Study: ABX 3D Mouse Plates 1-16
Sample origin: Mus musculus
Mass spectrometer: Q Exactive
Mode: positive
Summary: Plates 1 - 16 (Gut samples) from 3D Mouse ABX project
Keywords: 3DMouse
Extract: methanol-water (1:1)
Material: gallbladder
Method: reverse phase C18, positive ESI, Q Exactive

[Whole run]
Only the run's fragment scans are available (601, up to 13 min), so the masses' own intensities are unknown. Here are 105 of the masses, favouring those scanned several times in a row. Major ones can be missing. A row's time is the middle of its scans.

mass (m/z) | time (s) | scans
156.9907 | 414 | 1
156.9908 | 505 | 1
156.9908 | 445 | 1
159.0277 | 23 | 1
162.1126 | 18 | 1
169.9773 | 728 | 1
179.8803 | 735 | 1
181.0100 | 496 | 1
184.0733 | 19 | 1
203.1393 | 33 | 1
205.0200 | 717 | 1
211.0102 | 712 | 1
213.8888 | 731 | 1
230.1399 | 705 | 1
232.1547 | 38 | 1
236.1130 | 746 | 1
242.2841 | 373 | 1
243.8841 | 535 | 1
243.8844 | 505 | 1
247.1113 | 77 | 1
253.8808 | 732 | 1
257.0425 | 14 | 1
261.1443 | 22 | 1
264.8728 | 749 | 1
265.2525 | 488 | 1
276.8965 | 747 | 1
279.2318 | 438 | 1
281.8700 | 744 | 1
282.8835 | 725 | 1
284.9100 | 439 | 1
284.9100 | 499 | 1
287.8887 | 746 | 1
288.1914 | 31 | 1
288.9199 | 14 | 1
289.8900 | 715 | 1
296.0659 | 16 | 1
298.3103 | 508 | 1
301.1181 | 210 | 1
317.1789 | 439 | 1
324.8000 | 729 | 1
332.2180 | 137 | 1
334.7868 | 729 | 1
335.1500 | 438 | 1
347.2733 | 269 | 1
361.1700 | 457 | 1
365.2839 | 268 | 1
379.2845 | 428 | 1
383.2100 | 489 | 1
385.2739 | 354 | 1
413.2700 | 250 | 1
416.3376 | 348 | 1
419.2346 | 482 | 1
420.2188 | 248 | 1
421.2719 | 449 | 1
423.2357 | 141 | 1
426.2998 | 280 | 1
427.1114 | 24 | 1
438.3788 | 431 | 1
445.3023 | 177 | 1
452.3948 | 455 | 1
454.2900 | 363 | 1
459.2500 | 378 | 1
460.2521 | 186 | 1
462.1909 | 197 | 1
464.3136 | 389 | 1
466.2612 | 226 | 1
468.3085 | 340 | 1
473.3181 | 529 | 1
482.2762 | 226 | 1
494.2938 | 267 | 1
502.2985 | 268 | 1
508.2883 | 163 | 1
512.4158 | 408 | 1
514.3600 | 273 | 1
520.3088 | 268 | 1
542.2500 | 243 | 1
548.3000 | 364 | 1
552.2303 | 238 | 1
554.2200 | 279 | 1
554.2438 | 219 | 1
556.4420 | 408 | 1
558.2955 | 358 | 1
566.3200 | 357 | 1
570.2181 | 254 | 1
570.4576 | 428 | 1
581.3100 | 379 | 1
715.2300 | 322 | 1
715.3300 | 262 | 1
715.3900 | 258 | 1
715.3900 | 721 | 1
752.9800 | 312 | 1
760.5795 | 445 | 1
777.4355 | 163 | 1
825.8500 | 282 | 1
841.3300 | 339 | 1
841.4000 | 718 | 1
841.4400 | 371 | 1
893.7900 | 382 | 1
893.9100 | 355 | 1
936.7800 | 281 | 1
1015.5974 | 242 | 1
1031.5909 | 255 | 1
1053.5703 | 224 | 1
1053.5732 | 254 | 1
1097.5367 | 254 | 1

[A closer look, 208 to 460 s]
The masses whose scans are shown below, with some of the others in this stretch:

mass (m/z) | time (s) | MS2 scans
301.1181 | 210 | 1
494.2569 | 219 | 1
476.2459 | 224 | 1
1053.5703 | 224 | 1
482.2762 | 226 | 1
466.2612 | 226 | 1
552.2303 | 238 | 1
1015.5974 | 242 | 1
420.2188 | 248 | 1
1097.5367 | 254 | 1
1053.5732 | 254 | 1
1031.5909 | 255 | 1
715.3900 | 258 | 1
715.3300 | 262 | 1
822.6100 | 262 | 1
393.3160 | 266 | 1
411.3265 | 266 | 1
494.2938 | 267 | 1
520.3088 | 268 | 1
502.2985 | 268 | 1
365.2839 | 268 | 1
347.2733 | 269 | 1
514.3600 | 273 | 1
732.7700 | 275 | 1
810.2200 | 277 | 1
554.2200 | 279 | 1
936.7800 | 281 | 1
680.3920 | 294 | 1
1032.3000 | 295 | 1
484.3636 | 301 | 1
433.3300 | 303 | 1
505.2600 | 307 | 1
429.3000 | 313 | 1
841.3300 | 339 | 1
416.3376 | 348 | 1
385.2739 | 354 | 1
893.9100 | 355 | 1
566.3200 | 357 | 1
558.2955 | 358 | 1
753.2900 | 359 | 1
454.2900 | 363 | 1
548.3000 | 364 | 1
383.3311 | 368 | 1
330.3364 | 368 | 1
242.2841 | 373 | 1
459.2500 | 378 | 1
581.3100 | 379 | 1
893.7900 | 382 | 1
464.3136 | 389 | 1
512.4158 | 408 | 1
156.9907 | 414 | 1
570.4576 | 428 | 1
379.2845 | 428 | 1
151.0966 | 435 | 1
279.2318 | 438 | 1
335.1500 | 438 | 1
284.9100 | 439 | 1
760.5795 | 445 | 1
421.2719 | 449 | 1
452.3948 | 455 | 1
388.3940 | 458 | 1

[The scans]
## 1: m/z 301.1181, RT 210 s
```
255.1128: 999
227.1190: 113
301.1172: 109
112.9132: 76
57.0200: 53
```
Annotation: C16H17N2O4+; most likely C16H16N2O4 as [M+H]+. No structure assigned.
Peaks: 227.1190 = C14H15N2O+; 255.1128 = C15H15N2O2+; 301.1172 = precursor

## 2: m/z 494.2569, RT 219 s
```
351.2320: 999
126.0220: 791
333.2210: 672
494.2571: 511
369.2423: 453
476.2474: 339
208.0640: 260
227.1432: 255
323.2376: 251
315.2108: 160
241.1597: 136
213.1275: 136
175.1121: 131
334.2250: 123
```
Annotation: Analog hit: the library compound | CC(CCC(=O)NCCS(=O)(=O)O)C1CCC2C3C(O)CC4CC(=O)CCC4(C)C3CC(O)C12C | [M+H-2H2O]+ | delta +15.9949 | +O. That gives C26H40NO6S+. The link is tentative.
Peaks: 126.0220 = C2H8NO3S+; 175.1121 = C12H15O+; 208.0640 = C7H14NO4S+; 213.1275 = C15H17O+; 227.1432 = C16H19O+; 241.1597 = C17H21O+; 323.2376 = C23H31O+; 333.2210 = C24H29O+; 351.2320 = C24H31O2+; 369.2423 = C24H33O3+; 476.2474 = C26H38NO5S+; 494.2571 = precursor

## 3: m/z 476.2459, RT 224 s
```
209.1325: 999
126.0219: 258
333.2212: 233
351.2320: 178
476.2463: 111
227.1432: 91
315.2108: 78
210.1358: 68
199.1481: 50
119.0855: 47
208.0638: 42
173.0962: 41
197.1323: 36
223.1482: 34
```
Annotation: The ion is C26H38NO5S+.
Peaks: 119.0855 = C9H11+; 126.0219 = C2H8NO3S+; 173.0962 = C12H13O+; 199.1481 = C15H19+; 208.0638 = C7H14NO4S+; 209.1325 = C16H17+; 227.1432 = C16H19O+; 315.2108 = C24H27+; 333.2212 = C24H29O+; 351.2320 = C24H31O2+; 476.2463 = precursor

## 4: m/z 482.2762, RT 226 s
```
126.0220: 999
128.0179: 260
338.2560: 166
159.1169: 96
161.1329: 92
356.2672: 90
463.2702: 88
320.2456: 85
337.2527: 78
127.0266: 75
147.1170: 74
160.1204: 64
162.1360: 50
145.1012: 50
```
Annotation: Low-mass fragments fit 161.1329 C12H17+, 159.1169 C12H15+, 147.1170 C11H15+. Formula: undetermined. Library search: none.

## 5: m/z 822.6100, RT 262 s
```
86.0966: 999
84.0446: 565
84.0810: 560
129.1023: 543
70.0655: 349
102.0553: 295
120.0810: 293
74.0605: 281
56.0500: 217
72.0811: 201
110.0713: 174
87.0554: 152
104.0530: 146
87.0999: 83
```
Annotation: Low-mass fragments fit 129.1023 C6H13N2O+, 120.0810 C8H10N+, 110.0713 C5H8N3+, 102.0553 C4H8NO2+, 87.0554 C3H7N2O+, 86.0966 C5H12N+, 84.0810 C5H10N+, 84.0446 C4H6NO+, 74.0605 C3H8NO+, 72.0811 C4H10N+, 70.0655 C4H8N+, 56.0500 C3H6N+. Commonly read as 120.0810 (phenylalanine immonium), 110.0713 (histidine immonium), 86.0966 (leucine or isoleucine immonium), though other structures fit. Formula: undetermined. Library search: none.

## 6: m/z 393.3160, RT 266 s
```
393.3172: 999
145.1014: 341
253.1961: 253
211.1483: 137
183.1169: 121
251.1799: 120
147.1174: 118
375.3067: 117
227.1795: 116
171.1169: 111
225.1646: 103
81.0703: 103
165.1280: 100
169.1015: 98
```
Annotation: Formula only (level 4): ion C28H41O+; adduct uncertain.
Peaks: 81.0703 = C6H9+; 145.1014 = C11H13+; 147.1174 = C11H15+; 165.1280 = C11H17O+; 169.1015 = C13H13+; 171.1169 = C13H15+; 183.1169 = C14H15+; 211.1483 = C16H19+; 225.1646 = C17H21+; 227.1795 = C17H23+; 251.1799 = C19H23+; 253.1961 = C19H25+; 393.3172 = precursor

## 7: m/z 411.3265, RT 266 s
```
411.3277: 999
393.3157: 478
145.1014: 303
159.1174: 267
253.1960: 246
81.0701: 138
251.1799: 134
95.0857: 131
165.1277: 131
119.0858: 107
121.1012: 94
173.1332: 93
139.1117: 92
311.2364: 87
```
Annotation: The ion is C28H43O2+.
Peaks: 81.0701 = C6H9+; 95.0857 = C7H11+; 119.0858 = C9H11+; 121.1012 = C9H13+; 139.1117 = C9H15O+; 145.1014 = C11H13+; 159.1174 = C12H15+; 165.1277 = C11H17O+; 173.1332 = C13H17+; 251.1799 = C19H23+; 253.1960 = C19H25+; 311.2364 = C22H31O+; 393.3157 = C28H41O+; 411.3277 = precursor

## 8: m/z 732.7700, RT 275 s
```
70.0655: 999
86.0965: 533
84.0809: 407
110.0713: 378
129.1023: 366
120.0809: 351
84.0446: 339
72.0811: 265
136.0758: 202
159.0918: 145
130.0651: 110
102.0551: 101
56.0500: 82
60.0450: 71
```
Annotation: Low-mass fragments fit 159.0918 C10H11N2+, 136.0758 C8H10NO+, 130.0651 C9H8N+, 129.1023 C6H13N2O+, 120.0809 C8H10N+, 110.0713 C5H8N3+, 102.0551 C4H8NO2+, 86.0965 C5H12N+, 84.0809 C5H10N+, 84.0446 C4H6NO+, 72.0811 C4H10N+, 70.0655 C4H8N+, 60.0450 C2H6NO+, 56.0500 C3H6N+. Commonly read as 136.0758 (tyrosine immonium), 120.0809 (phenylalanine immonium), 110.0713 (histidine immonium), though other structures fit. Formula candidates: C48H98N3O+ 0.14. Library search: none.

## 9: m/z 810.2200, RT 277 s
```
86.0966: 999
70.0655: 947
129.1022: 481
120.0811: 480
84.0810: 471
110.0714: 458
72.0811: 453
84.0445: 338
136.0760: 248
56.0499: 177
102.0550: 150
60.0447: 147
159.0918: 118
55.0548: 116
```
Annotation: Low-mass fragments fit 159.0918 C10H11N2+, 136.0760 C8H10NO+, 129.1022 C6H13N2O+, 120.0811 C8H10N+, 110.0714 C5H8N3+, 102.0550 C4H8NO2+, 86.0966 C5H12N+, 84.0810 C5H10N+, 84.0445 C4H6NO+, 72.0811 C4H10N+, 70.0655 C4H8N+, 60.0447 C2H6NO+, 56.0499 C3H6N+, 55.0548 C4H7+. Commonly read as 136.0760 (tyrosine immonium), 120.0811 (phenylalanine immonium), 110.0714 (histidine immonium), though other structures fit. Formula: undetermined. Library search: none.

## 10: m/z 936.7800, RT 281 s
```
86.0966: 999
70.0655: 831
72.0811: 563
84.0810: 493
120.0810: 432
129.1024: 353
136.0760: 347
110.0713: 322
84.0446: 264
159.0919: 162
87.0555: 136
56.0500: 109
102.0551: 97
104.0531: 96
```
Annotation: Low-mass fragments fit 159.0919 C10H11N2+, 136.0760 C8H10NO+, 129.1024 C6H13N2O+, 120.0810 C8H10N+, 110.0713 C5H8N3+, 102.0551 C4H8NO2+, 87.0555 C3H7N2O+, 86.0966 C5H12N+, 84.0810 C5H10N+, 84.0446 C4H6NO+, 72.0811 C4H10N+, 70.0655 C4H8N+, 56.0500 C3H6N+. Commonly read as 159.0919 (tryptophan immonium), 136.0760 (tyrosine immonium), 120.0810 (phenylalanine immonium), though other structures fit. Formula: undetermined. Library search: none.

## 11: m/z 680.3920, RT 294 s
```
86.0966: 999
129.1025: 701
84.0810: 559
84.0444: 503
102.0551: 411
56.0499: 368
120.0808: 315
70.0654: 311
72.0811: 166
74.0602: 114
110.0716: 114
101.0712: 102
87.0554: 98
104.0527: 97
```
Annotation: Low-mass fragments fit 129.1025 C6H13N2O+, 120.0808 C8H10N+, 110.0716 C5H8N3+, 102.0551 C4H8NO2+, 101.0712 C4H9N2O+, 87.0554 C3H7N2O+, 86.0966 C5H12N+, 84.0810 C5H10N+, 84.0444 C4H6NO+, 74.0602 C3H8NO+, 72.0811 C4H10N+, 70.0654 C4H8N+, 56.0499 C3H6N+. Commonly read as 120.0808 (phenylalanine immonium), 86.0966 (leucine or isoleucine immonium), 84.0810 (lysine or pipecolate immonium), though other structures fit. Formula: undetermined. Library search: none.

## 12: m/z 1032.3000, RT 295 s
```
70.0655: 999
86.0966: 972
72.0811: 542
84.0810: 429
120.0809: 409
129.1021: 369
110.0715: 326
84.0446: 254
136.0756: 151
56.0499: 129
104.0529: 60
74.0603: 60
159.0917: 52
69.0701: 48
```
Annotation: Low-mass fragments fit 159.0917 C10H11N2+, 136.0756 C8H10NO+, 129.1021 C6H13N2O+, 120.0809 C8H10N+, 110.0715 C5H8N3+, 86.0966 C5H12N+, 84.0810 C5H10N+, 84.0446 C4H6NO+, 74.0603 C3H8NO+, 72.0811 C4H10N+, 70.0655 C4H8N+, 56.0499 C3H6N+. Commonly read as 136.0756 (tyrosine immonium), 120.0809 (phenylalanine immonium), 110.0715 (histidine immonium), though other structures fit. Formula: undetermined. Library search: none.

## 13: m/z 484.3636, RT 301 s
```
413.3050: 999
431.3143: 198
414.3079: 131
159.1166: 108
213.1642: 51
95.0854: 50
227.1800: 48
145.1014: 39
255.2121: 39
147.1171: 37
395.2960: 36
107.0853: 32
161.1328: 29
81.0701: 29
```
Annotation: C27H50NO6+; most likely C27H46O6 as [M+NH4]+. No structure assigned.
Chance of each structure for C27H46O6 [M+NH4]+: CC(CCC(O)C(C)C(=O)O)C1CCC2C3C(O)CC4CC(O)CCC4(C)C3CC(O)C12C (13%); CC(CCCC(C)(O)C(=O)O)C1CCC2C3C(O)CC4CC(O)CCC4(C)C3CC(O)C12C (11%); CC(CCC(O)C(C)C(=O)O)C1C(O)CC2C3C(O)CC4CC(O)CCC4(C)C3CCC21C (3%); not listed (73%)
Peaks: 95.0854 = C7H11+; 159.1166 = C12H15+; 213.1642 = C16H21+; 227.1800 = C17H23+; 413.3050 = C27H41O3+

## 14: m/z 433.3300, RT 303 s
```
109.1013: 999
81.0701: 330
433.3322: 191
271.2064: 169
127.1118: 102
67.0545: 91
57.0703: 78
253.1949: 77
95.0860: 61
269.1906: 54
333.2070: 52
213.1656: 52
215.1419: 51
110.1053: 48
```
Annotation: The ion is C27H45O4+.
Chance of each structure for C27H44O4 [M+H]+: C=C1CCC(O)CC1=CC=C1CCCC2(C)C1CCC2(O)C(C)(O)CCC(O)C(C)C (6%); C=C1CCC(O)CC1=CC=C1CCCC2(C)C1CCC2(O)C(C)(O)CC(O)CC(C)C (6%); C=C1C(=CC=C2CCCC3(C)C2CCC3C(C)C(O)CCC(C)(C)O)CC(O)CC1O (4%); C=C1CCC(O)CC1=CC=C1CCCC2(C)C1CCC2(O)C(C)(O)CCCC(C)(C)O (3%); not listed (81%)
Peaks: 57.0703 = C4H9+; 67.0545 = C5H7+; 81.0701 = C6H9+; 95.0860 = C7H11+; 109.1013 = C8H13+; 127.1118 = C8H15O+; 271.2064 = C19H27O+; 333.2070 = C20H29O4+; 433.3322 = precursor

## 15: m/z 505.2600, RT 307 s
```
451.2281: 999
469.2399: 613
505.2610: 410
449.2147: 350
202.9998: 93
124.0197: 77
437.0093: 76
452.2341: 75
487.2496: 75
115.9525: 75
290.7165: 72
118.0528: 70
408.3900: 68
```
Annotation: Precursor loses 2 H2O to 469.2399, 3 H2O to 451.2281. Formula: undetermined. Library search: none.

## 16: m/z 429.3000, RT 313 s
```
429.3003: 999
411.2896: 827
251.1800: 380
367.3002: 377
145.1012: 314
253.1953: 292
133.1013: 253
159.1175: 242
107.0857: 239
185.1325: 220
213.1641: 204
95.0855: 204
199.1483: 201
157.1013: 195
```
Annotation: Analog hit: Varanic acid | CC(CCC(O)C(C)C(=O)O)C1CCC2C3C(O)CC4CC(O)CCC4(C)C3CC(O)C12C | [M+H-2H2O]+ | delta -2.0157 | -H2. That gives C27H41O4+. The scaffold is a hypothesis.
Peaks: 107.0857 = C8H11+; 133.1013 = C10H13+; 145.1012 = C11H13+; 157.1013 = C12H13+; 159.1175 = C12H15+; 185.1325 = C14H17+; 199.1483 = C15H19+; 213.1641 = C16H21+; 251.1800 = C19H23+; 253.1953 = C19H25+; 367.3002 = C26H39O+; 411.2896 = C27H39O3+; 429.3003 = precursor

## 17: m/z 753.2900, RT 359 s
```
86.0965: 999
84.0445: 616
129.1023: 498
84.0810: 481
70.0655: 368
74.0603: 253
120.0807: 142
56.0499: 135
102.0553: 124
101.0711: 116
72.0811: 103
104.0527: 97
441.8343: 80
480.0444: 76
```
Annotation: Low-mass fragments fit 129.1023 C6H13N2O+, 120.0807 C8H10N+, 102.0553 C4H8NO2+, 101.0711 C4H9N2O+, 86.0965 C5H12N+, 84.0810 C5H10N+, 84.0445 C4H6NO+, 74.0603 C3H8NO+, 72.0811 C4H10N+, 70.0655 C4H8N+, 56.0499 C3H6N+. Commonly read as 86.0965 (leucine or isoleucine immonium), 84.0810 (lysine or pipecolate immonium), 84.0445 (glutamate or glutamine fragment), though other structures fit. Formula candidates: C35H49N2O14S+ 0.13. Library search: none.

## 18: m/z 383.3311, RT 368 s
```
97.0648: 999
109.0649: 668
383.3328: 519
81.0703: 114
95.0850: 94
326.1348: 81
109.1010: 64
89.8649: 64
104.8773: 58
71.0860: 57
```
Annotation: The ion is C27H43O+. Likely class: Steroids and steroid derivatives.
Peaks: 71.0860 = C5H11+; 81.0703 = C6H9+; 95.0850 = C7H11+; 97.0648 = C6H9O+; 109.0649 = C7H9O+; 109.1010 = C8H13+; 383.3328 = precursor

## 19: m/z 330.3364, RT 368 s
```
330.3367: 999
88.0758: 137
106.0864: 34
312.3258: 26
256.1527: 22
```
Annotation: The ion is C20H44NO2+.
Peaks: 312.3258 = C20H42NO+; 330.3367 = precursor

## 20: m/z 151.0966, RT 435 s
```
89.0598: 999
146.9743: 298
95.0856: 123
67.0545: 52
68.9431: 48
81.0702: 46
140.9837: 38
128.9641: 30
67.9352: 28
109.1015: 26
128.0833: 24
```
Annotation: Likely Triethylene glycol, OCCOCCOCCO (C6H14O4, [M+H]+).
Chance of each structure for C6H14O4 [M+H]+: Triethylene glycol, OCCOCCOCCO (80%); not listed (20%)
Peaks: 67.0545 = C5H7+; 89.0598 = C4H9O2+

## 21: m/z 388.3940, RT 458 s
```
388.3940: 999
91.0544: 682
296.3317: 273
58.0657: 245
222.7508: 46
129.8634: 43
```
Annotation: The ion is C27H50N+. Likely class: Benzene and substituted derivatives.
Peaks: 58.0657 = C3H8N+; 91.0544 = C7H7+; 296.3317 = C20H42N+; 388.3940 = precursor

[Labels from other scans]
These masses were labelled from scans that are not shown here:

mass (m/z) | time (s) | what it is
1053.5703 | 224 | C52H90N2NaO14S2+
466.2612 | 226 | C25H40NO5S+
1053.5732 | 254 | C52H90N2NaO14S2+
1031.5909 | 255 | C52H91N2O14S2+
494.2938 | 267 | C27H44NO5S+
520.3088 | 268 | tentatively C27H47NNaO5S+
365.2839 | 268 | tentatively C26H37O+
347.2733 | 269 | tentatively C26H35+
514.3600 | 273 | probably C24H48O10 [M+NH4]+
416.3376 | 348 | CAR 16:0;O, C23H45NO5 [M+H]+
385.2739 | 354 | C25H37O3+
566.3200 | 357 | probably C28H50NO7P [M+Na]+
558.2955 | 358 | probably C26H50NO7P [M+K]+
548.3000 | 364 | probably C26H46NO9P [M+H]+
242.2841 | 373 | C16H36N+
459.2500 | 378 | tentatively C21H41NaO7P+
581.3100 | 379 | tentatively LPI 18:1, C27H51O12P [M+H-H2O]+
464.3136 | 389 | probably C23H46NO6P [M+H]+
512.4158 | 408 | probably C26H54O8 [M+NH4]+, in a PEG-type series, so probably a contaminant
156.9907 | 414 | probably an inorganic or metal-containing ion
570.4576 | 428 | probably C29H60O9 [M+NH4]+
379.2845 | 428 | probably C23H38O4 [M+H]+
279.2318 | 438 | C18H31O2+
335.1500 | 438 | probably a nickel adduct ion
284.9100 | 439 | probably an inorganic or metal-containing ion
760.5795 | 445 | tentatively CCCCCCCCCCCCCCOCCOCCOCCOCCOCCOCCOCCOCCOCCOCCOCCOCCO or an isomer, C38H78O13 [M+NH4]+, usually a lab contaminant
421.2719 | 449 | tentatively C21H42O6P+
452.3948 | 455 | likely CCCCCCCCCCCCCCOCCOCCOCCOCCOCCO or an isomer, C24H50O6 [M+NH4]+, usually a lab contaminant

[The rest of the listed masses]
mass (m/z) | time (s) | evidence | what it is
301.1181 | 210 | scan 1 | probably C16H16N2O4 [M+H]+
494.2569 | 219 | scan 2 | C26H40NO6S+
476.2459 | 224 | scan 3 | C26H38NO5S+
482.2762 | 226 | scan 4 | unlabelled
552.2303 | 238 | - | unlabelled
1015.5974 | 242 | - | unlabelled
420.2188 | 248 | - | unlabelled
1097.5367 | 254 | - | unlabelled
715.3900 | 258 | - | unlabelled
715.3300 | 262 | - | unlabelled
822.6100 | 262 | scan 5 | unlabelled
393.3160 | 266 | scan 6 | C28H41O+
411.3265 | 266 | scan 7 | C28H43O2+
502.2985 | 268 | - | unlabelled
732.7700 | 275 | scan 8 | unlabelled
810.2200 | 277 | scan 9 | unlabelled
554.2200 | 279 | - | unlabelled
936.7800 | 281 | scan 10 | unlabelled
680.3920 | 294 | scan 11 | unlabelled
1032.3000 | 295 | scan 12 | unlabelled
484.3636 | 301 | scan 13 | probably C27H46O6 [M+NH4]+
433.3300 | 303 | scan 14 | C27H45O4+
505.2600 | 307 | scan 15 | unlabelled
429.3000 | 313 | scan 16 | C27H41O4+
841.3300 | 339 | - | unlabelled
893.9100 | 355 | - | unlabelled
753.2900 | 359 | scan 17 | unlabelled
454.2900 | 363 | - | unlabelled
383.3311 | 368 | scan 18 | C27H43O+
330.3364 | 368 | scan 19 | C20H44NO2+
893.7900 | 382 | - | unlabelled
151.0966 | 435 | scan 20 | likely Triethylene glycol, C6H14O4 [M+H]+, usually a lab contaminant
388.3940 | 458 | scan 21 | C27H50N+